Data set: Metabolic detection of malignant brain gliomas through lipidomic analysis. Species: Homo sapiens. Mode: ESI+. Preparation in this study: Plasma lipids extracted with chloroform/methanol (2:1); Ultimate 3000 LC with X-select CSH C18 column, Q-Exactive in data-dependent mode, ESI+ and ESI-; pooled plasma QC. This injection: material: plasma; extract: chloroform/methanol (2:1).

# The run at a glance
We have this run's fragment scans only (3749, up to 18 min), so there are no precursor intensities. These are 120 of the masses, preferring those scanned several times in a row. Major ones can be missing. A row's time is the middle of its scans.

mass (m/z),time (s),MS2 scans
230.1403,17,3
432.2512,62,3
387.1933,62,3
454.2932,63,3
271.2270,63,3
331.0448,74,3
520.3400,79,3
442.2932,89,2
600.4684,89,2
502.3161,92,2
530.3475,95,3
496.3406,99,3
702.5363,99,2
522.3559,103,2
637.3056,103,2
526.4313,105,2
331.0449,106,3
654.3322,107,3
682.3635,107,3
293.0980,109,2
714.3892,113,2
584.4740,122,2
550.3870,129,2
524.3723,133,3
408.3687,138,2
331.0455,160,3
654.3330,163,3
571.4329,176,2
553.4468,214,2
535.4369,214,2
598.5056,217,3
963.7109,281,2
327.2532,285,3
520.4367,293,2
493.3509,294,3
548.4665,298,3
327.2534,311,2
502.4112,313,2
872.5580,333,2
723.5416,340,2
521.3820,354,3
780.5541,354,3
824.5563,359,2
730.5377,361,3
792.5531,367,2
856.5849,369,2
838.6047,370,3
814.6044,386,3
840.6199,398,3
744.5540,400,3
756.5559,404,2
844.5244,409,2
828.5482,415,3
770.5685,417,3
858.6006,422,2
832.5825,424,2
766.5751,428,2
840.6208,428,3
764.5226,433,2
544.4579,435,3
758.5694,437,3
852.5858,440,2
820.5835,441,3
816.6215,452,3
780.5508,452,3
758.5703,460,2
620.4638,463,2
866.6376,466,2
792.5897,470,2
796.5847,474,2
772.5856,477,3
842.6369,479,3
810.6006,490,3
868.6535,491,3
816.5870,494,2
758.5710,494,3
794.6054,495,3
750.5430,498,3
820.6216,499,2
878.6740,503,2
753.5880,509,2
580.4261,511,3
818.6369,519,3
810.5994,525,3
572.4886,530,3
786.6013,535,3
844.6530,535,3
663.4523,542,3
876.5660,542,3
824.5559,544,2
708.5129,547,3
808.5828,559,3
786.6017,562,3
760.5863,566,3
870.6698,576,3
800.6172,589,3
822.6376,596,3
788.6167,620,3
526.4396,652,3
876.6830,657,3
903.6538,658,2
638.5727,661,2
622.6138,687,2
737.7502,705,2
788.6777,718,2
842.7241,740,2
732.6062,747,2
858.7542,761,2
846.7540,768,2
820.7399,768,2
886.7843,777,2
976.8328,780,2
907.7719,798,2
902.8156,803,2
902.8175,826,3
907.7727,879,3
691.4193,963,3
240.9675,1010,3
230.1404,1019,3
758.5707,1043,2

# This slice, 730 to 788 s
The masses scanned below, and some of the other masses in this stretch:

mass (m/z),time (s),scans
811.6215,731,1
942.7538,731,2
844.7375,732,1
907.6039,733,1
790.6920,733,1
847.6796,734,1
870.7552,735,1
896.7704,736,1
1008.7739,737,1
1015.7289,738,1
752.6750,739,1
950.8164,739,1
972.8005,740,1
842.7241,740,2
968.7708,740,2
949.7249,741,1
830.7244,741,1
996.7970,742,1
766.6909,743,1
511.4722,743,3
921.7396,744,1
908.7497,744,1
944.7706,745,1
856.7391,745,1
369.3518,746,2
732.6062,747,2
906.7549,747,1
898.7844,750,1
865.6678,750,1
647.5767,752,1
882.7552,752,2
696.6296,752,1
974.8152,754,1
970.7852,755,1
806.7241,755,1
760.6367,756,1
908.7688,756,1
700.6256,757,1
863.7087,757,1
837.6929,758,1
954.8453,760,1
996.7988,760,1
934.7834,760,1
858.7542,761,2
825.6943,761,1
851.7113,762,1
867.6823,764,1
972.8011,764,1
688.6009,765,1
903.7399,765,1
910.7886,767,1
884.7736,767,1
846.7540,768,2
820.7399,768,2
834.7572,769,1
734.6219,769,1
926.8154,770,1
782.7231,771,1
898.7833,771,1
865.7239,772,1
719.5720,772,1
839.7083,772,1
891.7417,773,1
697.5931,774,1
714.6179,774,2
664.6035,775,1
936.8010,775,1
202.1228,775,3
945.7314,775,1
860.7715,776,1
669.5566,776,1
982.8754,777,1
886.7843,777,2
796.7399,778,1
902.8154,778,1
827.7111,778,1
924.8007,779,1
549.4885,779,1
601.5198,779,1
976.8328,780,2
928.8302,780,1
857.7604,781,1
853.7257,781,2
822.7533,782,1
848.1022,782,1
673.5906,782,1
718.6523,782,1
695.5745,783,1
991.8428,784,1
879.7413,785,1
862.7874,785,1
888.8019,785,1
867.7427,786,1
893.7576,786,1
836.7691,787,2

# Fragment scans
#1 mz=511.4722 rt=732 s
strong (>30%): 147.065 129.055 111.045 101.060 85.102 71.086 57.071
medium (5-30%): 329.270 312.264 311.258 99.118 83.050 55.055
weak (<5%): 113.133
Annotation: Composition C32H63O4+; not identified further. Class: Fatty Acyls.

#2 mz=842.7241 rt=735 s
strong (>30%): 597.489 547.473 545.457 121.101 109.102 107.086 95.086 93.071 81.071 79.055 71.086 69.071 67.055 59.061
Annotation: Level 3: TG 50:5 | C53H92O6 | [M+NH4]+.

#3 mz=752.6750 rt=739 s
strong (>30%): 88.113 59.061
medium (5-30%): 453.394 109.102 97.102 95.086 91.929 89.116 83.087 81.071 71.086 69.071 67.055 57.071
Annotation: Composition C46H90NO6+; not identified further. Class: Glycerolipids.

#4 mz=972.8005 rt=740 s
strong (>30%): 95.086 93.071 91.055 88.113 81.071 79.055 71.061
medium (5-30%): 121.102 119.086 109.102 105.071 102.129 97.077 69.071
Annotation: Composition C61H107NNaO6+; not identified further. This ion alone may not settle the call.

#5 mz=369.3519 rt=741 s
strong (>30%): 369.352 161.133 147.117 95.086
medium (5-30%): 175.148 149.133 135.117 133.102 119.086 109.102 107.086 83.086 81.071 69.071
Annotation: Composition C27H45+; not identified further. Class: Steroids and steroid derivatives.

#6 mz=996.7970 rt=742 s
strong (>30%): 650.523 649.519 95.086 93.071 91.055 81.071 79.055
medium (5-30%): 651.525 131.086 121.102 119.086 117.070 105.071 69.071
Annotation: Composition C65H106NO6+; not identified further. Class: Glycerolipids.

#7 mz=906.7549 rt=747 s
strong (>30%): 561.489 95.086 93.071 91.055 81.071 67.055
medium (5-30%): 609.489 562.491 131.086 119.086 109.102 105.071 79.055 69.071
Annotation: Composition C58H100NO6+; not identified further. Class: Glycerolipids.

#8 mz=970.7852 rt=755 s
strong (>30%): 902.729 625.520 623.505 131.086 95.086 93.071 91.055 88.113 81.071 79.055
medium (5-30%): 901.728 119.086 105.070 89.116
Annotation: Composition C63H104NO6+; not identified further. Class: Glycerolipids.

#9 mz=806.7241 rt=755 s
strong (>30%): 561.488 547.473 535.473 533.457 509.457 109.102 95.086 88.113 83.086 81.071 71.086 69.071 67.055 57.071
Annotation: Composition C50H96NO6+; not identified further.

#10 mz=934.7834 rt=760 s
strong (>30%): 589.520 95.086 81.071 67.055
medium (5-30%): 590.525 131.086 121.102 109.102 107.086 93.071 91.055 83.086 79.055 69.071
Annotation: Composition C60H104NO6+; not identified further. Class: Glycerolipids.

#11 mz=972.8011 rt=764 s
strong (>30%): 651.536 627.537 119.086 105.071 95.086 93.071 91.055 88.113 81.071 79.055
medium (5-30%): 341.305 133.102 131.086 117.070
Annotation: Composition C63H106NO6+; not identified further. Class: Glycerolipids.

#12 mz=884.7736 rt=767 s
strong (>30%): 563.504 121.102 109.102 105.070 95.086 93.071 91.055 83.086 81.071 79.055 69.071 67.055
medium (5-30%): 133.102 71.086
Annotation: [M+NH4]+ of TG 53:5, C56H98O6 (rule-based lipid annotation).

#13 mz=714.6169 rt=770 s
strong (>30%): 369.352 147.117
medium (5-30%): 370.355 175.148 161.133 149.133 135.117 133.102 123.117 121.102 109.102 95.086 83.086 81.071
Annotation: Lipid: CE 22:6 (C49H76O2, [M+NH4]+).

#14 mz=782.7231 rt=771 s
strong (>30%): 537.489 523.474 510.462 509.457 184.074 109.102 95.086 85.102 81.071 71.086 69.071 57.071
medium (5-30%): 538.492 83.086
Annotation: Level 3: TG 45:0 | C48H92O6 | [M+NH4]+. Sum composition; the individual chains are not resolved.

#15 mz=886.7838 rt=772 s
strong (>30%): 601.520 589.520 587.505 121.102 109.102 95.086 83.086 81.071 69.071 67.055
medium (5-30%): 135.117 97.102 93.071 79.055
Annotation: Level 3: TG 53:4 | C56H100O6 | [M+NH4]+. Only the total of carbons and double bonds is known.

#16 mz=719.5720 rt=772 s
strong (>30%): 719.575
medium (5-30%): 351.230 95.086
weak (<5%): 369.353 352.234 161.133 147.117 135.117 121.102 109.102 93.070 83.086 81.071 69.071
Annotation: Comes out with scan 13, and together they fit one molecule, C49H76O2, as [M+NH4]+ there and [M+Na]+ here. Probably CE 22:6, C49H76O2, as [M+Na]+.

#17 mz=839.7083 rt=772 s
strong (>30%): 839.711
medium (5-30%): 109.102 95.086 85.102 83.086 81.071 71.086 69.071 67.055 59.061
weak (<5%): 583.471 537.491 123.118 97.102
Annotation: Likely formula C52H96O6 ([M+Na]+, ion C52H96NaO6+). Class: Glycerolipids.

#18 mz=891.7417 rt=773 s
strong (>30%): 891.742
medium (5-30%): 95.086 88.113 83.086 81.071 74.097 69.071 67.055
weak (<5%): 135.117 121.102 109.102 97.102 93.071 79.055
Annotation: Appears at about the same time as scan 15, and the two masses fit one molecule, C56H100O6, as [M+NH4]+ there and [M+Na]+ here. The ion is then C56H100NaO6+.

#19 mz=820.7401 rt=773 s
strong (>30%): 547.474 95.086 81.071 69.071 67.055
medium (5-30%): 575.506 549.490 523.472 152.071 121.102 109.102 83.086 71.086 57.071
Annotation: Composition C51H98NO6+; not identified further. Class: Glycerolipids.

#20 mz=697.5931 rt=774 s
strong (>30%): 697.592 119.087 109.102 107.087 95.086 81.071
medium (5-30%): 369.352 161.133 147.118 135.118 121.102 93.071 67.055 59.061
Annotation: Elutes with scan 13, and the two masses fit one molecule, C49H76O2, as [M+NH4]+ there and [M+H]+ here. So this ion is probably C49H77O2+.

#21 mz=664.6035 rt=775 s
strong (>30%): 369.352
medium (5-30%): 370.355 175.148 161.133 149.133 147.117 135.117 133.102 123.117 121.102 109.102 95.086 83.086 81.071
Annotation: Level 3: CE 18:3 | C45H74O2 | [M+NH4]+.

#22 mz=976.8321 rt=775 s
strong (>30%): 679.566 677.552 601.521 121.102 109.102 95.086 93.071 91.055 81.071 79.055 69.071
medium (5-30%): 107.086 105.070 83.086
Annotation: Composition C63H110NO6+; not identified further. Class: Glycerolipids.

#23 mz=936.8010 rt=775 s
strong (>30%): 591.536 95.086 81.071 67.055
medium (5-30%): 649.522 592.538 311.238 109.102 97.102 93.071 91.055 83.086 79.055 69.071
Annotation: Lipid: TG 57:7 (C60H102O6, [M+NH4]+).

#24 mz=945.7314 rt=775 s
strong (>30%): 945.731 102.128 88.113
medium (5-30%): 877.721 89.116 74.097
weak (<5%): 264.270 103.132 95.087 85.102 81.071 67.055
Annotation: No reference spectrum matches. No confident formula. By mass alone: 102.128 C6H16N+, 88.113 C5H14N+, 74.097 C4H12N+.

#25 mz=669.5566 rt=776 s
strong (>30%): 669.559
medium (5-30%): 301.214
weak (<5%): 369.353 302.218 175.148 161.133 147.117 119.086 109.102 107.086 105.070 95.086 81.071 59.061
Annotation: Appears at about the same time as scan 21, and the two masses fit one molecule, C45H74O2, as [M+NH4]+ there and [M+Na]+ here. A weak lead: CE 18:3, C45H74O2, [M+Na]+.

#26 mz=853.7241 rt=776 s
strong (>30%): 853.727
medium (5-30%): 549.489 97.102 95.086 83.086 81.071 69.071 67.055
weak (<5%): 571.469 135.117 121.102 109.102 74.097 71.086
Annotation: Ion formula probably C53H98NaO6+.

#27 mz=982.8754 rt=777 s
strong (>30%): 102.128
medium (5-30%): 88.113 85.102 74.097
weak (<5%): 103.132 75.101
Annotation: Ion formula probably C63H116NO6+. This scan alone may not settle the call.

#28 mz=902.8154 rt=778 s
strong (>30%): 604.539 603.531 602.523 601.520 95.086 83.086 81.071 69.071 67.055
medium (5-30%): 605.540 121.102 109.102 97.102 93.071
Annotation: Composition C57H108NO6+; not identified further. Class: Glycerolipids.

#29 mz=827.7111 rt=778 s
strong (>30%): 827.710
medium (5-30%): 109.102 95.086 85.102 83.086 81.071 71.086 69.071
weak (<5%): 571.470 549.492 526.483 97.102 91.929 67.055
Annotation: Likely formula C51H96O6 ([M+Na]+, ion C51H96NaO6+).

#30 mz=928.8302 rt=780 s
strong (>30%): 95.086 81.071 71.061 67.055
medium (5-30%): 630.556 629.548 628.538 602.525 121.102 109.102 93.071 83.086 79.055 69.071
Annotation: Ion formula probably C59H108NO6+. What was isolated is the M+2 isotope of that ion.

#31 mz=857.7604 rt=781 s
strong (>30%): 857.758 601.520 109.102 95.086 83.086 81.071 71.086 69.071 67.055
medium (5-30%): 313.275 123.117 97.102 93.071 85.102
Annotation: Likely formula C55H100O6 ([M+H]+, ion C55H101O6+).

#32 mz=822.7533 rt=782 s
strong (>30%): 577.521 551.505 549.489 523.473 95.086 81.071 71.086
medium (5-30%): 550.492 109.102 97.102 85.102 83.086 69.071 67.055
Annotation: Elutes with scan 29, and the two masses fit one molecule, C51H96O6, as [M+Na]+ there and [M+NH4]+ here. Level 3: TG 48:1 | C51H96O6 | [M+NH4]+.

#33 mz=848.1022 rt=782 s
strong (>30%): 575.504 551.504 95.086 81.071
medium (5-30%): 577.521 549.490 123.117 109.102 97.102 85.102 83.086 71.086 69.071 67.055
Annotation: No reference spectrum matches. No confident formula. By mass alone: 109.102 C8H13+, 95.086 C7H11+, 81.071 C6H9+, 71.086 C5H11+, 67.055 C5H7+.

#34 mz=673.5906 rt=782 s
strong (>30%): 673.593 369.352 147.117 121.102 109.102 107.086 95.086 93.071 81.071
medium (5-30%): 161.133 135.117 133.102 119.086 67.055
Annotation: Probably CE 20:4, C47H76O2, as [M+H]+.

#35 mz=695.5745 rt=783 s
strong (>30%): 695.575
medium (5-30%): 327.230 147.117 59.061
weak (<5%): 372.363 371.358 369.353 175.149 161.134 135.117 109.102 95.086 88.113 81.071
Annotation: Comes out with scan 34, and together they fit one molecule, C47H76O2, as [M+H]+ there and [M+Na]+ here. A weak lead: CE 20:4, C47H76O2, [M+Na]+.

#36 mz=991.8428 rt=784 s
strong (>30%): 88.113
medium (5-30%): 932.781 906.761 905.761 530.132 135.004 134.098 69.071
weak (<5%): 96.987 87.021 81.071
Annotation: Ion formula probably C63H111N2O6+. This ion alone may not settle the call.

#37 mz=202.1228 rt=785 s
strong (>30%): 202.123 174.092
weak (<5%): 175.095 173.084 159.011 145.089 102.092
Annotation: Tentatively 6-ethoxy-2,4-dimethylquinoline, CCOc1ccc2nc(C)cc(C)c2c1 (C13H15NO, [M+H]+).
Ranked candidates for C13H15NO [M+H]+:
6-ethoxy-2,4-dimethylquinoline, CCOc1ccc2nc(C)cc(C)c2c1, p=0.66
other, p=0.34

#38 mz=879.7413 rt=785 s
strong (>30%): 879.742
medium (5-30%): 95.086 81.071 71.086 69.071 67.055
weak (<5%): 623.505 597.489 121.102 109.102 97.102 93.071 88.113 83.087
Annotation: Likely formula C55H100O6 ([M+Na]+, ion C55H100NaO6+). Class: Glycerolipids.

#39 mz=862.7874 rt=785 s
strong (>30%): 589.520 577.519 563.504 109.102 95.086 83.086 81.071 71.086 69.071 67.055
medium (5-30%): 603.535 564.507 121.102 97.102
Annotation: Lipid: TG 51:2 (C54H100O6, [M+NH4]+).

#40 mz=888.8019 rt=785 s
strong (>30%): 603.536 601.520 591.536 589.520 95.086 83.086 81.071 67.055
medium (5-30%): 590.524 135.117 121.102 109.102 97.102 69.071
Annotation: Lipid: TG 53:3 (C56H102O6, [M+NH4]+). Only the total of carbons and double bonds is known.

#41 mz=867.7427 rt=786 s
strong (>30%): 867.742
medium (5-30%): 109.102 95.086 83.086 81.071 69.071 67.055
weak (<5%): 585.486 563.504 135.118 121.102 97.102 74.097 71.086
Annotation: Appears at about the same time as scan 39, and the two masses fit one molecule, C54H100O6, as [M+NH4]+ there and [M+Na]+ here. The ion is then C54H100NaO6+.

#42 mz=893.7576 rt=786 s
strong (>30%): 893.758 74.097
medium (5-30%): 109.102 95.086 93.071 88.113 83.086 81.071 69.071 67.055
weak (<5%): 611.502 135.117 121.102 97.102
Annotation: Elutes with scan 40, and together they fit one molecule, C56H102O6, as [M+NH4]+ there and [M+Na]+ here. That would make the ion C56H102NaO6+.

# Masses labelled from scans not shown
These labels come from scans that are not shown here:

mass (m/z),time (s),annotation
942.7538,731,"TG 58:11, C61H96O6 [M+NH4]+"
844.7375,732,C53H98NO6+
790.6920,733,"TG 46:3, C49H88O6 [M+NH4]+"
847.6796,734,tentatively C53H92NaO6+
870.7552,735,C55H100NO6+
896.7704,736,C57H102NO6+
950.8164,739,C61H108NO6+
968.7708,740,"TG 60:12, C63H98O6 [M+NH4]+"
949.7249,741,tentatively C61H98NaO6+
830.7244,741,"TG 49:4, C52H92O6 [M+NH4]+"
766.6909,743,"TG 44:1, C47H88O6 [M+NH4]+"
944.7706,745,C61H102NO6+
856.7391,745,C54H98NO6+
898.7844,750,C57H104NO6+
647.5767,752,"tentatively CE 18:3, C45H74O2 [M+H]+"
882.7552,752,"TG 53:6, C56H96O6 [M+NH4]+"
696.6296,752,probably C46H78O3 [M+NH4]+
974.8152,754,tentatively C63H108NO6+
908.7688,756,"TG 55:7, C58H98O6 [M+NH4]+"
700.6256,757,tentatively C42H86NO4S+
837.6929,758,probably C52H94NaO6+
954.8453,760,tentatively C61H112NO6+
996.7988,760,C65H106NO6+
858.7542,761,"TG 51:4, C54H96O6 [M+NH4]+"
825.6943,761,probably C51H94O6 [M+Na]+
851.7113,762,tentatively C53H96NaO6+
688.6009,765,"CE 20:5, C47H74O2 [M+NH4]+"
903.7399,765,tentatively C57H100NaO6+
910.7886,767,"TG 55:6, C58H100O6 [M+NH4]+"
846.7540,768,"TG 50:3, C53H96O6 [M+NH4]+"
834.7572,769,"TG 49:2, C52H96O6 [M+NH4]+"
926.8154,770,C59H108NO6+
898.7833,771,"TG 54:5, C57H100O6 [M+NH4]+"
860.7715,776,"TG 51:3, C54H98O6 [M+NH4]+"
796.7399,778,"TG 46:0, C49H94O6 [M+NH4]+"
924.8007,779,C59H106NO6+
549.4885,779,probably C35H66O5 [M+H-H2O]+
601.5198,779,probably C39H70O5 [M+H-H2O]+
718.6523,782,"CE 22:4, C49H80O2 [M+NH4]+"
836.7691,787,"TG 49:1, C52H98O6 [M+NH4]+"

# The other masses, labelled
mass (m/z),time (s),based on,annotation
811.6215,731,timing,probably [M+K]+ of the molecule that gives 790.6920 (TG 46:3)
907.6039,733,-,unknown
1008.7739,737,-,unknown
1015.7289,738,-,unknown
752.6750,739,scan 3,C46H90NO6+
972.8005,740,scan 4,probably C61H107NNaO6+
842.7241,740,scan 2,"TG 50:5, C53H92O6 [M+NH4]+"
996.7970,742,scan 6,C65H106NO6+
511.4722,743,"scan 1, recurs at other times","C32H63O4+ (perhaps background, or a peak's tail)"
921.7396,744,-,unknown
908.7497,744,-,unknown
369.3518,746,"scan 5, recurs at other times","C27H45+ (perhaps background, or a peak's tail)"
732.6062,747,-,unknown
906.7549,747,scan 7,C58H100NO6+
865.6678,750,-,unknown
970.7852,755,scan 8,C63H104NO6+
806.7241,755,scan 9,C50H96NO6+
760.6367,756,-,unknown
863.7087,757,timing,probably [M+Na]+ of the molecule that gives 858.7542 (TG 51:4)
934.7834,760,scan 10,C60H104NO6+
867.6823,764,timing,probably [M+K]+ of the molecule that gives 846.7540 (TG 50:3)
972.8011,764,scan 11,C63H106NO6+
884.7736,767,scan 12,"TG 53:5, C56H98O6 [M+NH4]+"
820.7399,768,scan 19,C51H98NO6+
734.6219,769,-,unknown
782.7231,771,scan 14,"TG 45:0, C48H92O6 [M+NH4]+"
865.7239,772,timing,probably [M+Na]+ of the molecule that gives 860.7715 (TG 51:3)
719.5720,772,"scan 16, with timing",probably [M+Na]+ of the molecule that gives 714.6179 (CE 22:6)
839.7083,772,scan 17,probably C52H96O6 [M+Na]+
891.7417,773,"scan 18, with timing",probably [M+Na]+ of the molecule that gives 886.7843 (TG 53:4)
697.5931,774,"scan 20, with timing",probably [M+H]+ of the molecule that gives 714.6179 (CE 22:6)
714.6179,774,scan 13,"CE 22:6, C49H76O2 [M+NH4]+"
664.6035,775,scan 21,"CE 18:3, C45H74O2 [M+NH4]+"
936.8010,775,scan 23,"TG 57:7, C60H102O6 [M+NH4]+"
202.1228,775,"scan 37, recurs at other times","tentatively 6-ethoxy-2,4-dimethylquinoline, C13H15NO [M+H]+ (perhaps background, or a peak's tail)"
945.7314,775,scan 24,unknown
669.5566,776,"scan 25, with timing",probably [M+Na]+ of the molecule that gives 664.6035 (CE 18:3)
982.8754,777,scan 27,tentatively C63H116NO6+
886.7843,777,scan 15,"TG 53:4, C56H100O6 [M+NH4]+"
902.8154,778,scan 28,C57H108NO6+
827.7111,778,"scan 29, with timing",probably [M+Na]+ of the molecule that gives 822.7533 (TG 48:1)
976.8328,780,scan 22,C63H110NO6+
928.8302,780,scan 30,perhaps an isotope peak of C59H108NO6+
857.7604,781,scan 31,probably C55H100O6 [M+H]+
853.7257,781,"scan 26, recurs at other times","tentatively C53H98NaO6+ (perhaps background, or a peak's tail)"
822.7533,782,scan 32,"TG 48:1, C51H96O6 [M+NH4]+"
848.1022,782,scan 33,unknown
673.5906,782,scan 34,"likely CE 20:4, C47H76O2 [M+H]+"
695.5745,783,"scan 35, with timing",probably [M+Na]+ of the molecule that gives 673.5906 (likely CE 20:4)
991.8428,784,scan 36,tentatively C63H111N2O6+
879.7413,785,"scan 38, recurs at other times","probably C55H100O6 [M+Na]+ (perhaps background, or a peak's tail)"
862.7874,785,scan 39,"TG 51:2, C54H100O6 [M+NH4]+"
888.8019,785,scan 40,"TG 53:3, C56H102O6 [M+NH4]+"
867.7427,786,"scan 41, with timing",probably [M+Na]+ of the molecule that gives 862.7874 (TG 51:2)
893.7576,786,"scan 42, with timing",probably [M+Na]+ of the molecule that gives 888.8019 (TG 53:3)

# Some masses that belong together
- At 733 s, 2 masses probably come from one molecule, TG 46:3 (C49H88O6): 790.6920 [M+NH4]+ and 811.6215 [M+K]+.
- At 761 s, 2 masses probably come from one molecule, TG 51:4 (C54H96O6): 858.7542 [M+NH4]+ and 863.7087 [M+Na]+.
- At 768 s, 2 masses probably come from one molecule, TG 50:3 (C53H96O6): 846.7540 [M+NH4]+ and 867.6823 [M+K]+.
- At 774 s, 3 masses probably come from one molecule, CE 22:6 (C49H76O2): 714.6179 [M+NH4]+, 697.5931 [M+H]+ and 719.5720 [M+Na]+.
- At 775 s, 2 masses probably come from one molecule, CE 18:3 (C45H74O2): 664.6035 [M+NH4]+ and 669.5566 [M+Na]+.
- At 776 s, 2 masses probably come from one molecule, TG 51:3 (C54H98O6): 860.7715 [M+NH4]+ and 865.7239 [M+Na]+.
- At 777 s, 2 masses probably come from one molecule, TG 53:4 (C56H100O6): 886.7843 [M+NH4]+ and 891.7417 [M+Na]+.
- At 782 s, 2 masses probably come from one molecule, TG 48:1 (C51H96O6): 822.7533 [M+NH4]+ and 827.7111 [M+Na]+.
- At 782 s, 2 masses probably come from one molecule, likely CE 20:4 (C47H76O2): 673.5906 [M+H]+ and 695.5745 [M+Na]+.
- At 785 s, 2 masses probably come from one molecule, TG 51:2 (C54H100O6): 862.7874 [M+NH4]+ and 867.7427 [M+Na]+.
- At 785 s, 2 masses probably come from one molecule, TG 53:3 (C56H102O6): 888.8019 [M+NH4]+ and 893.7576 [M+Na]+.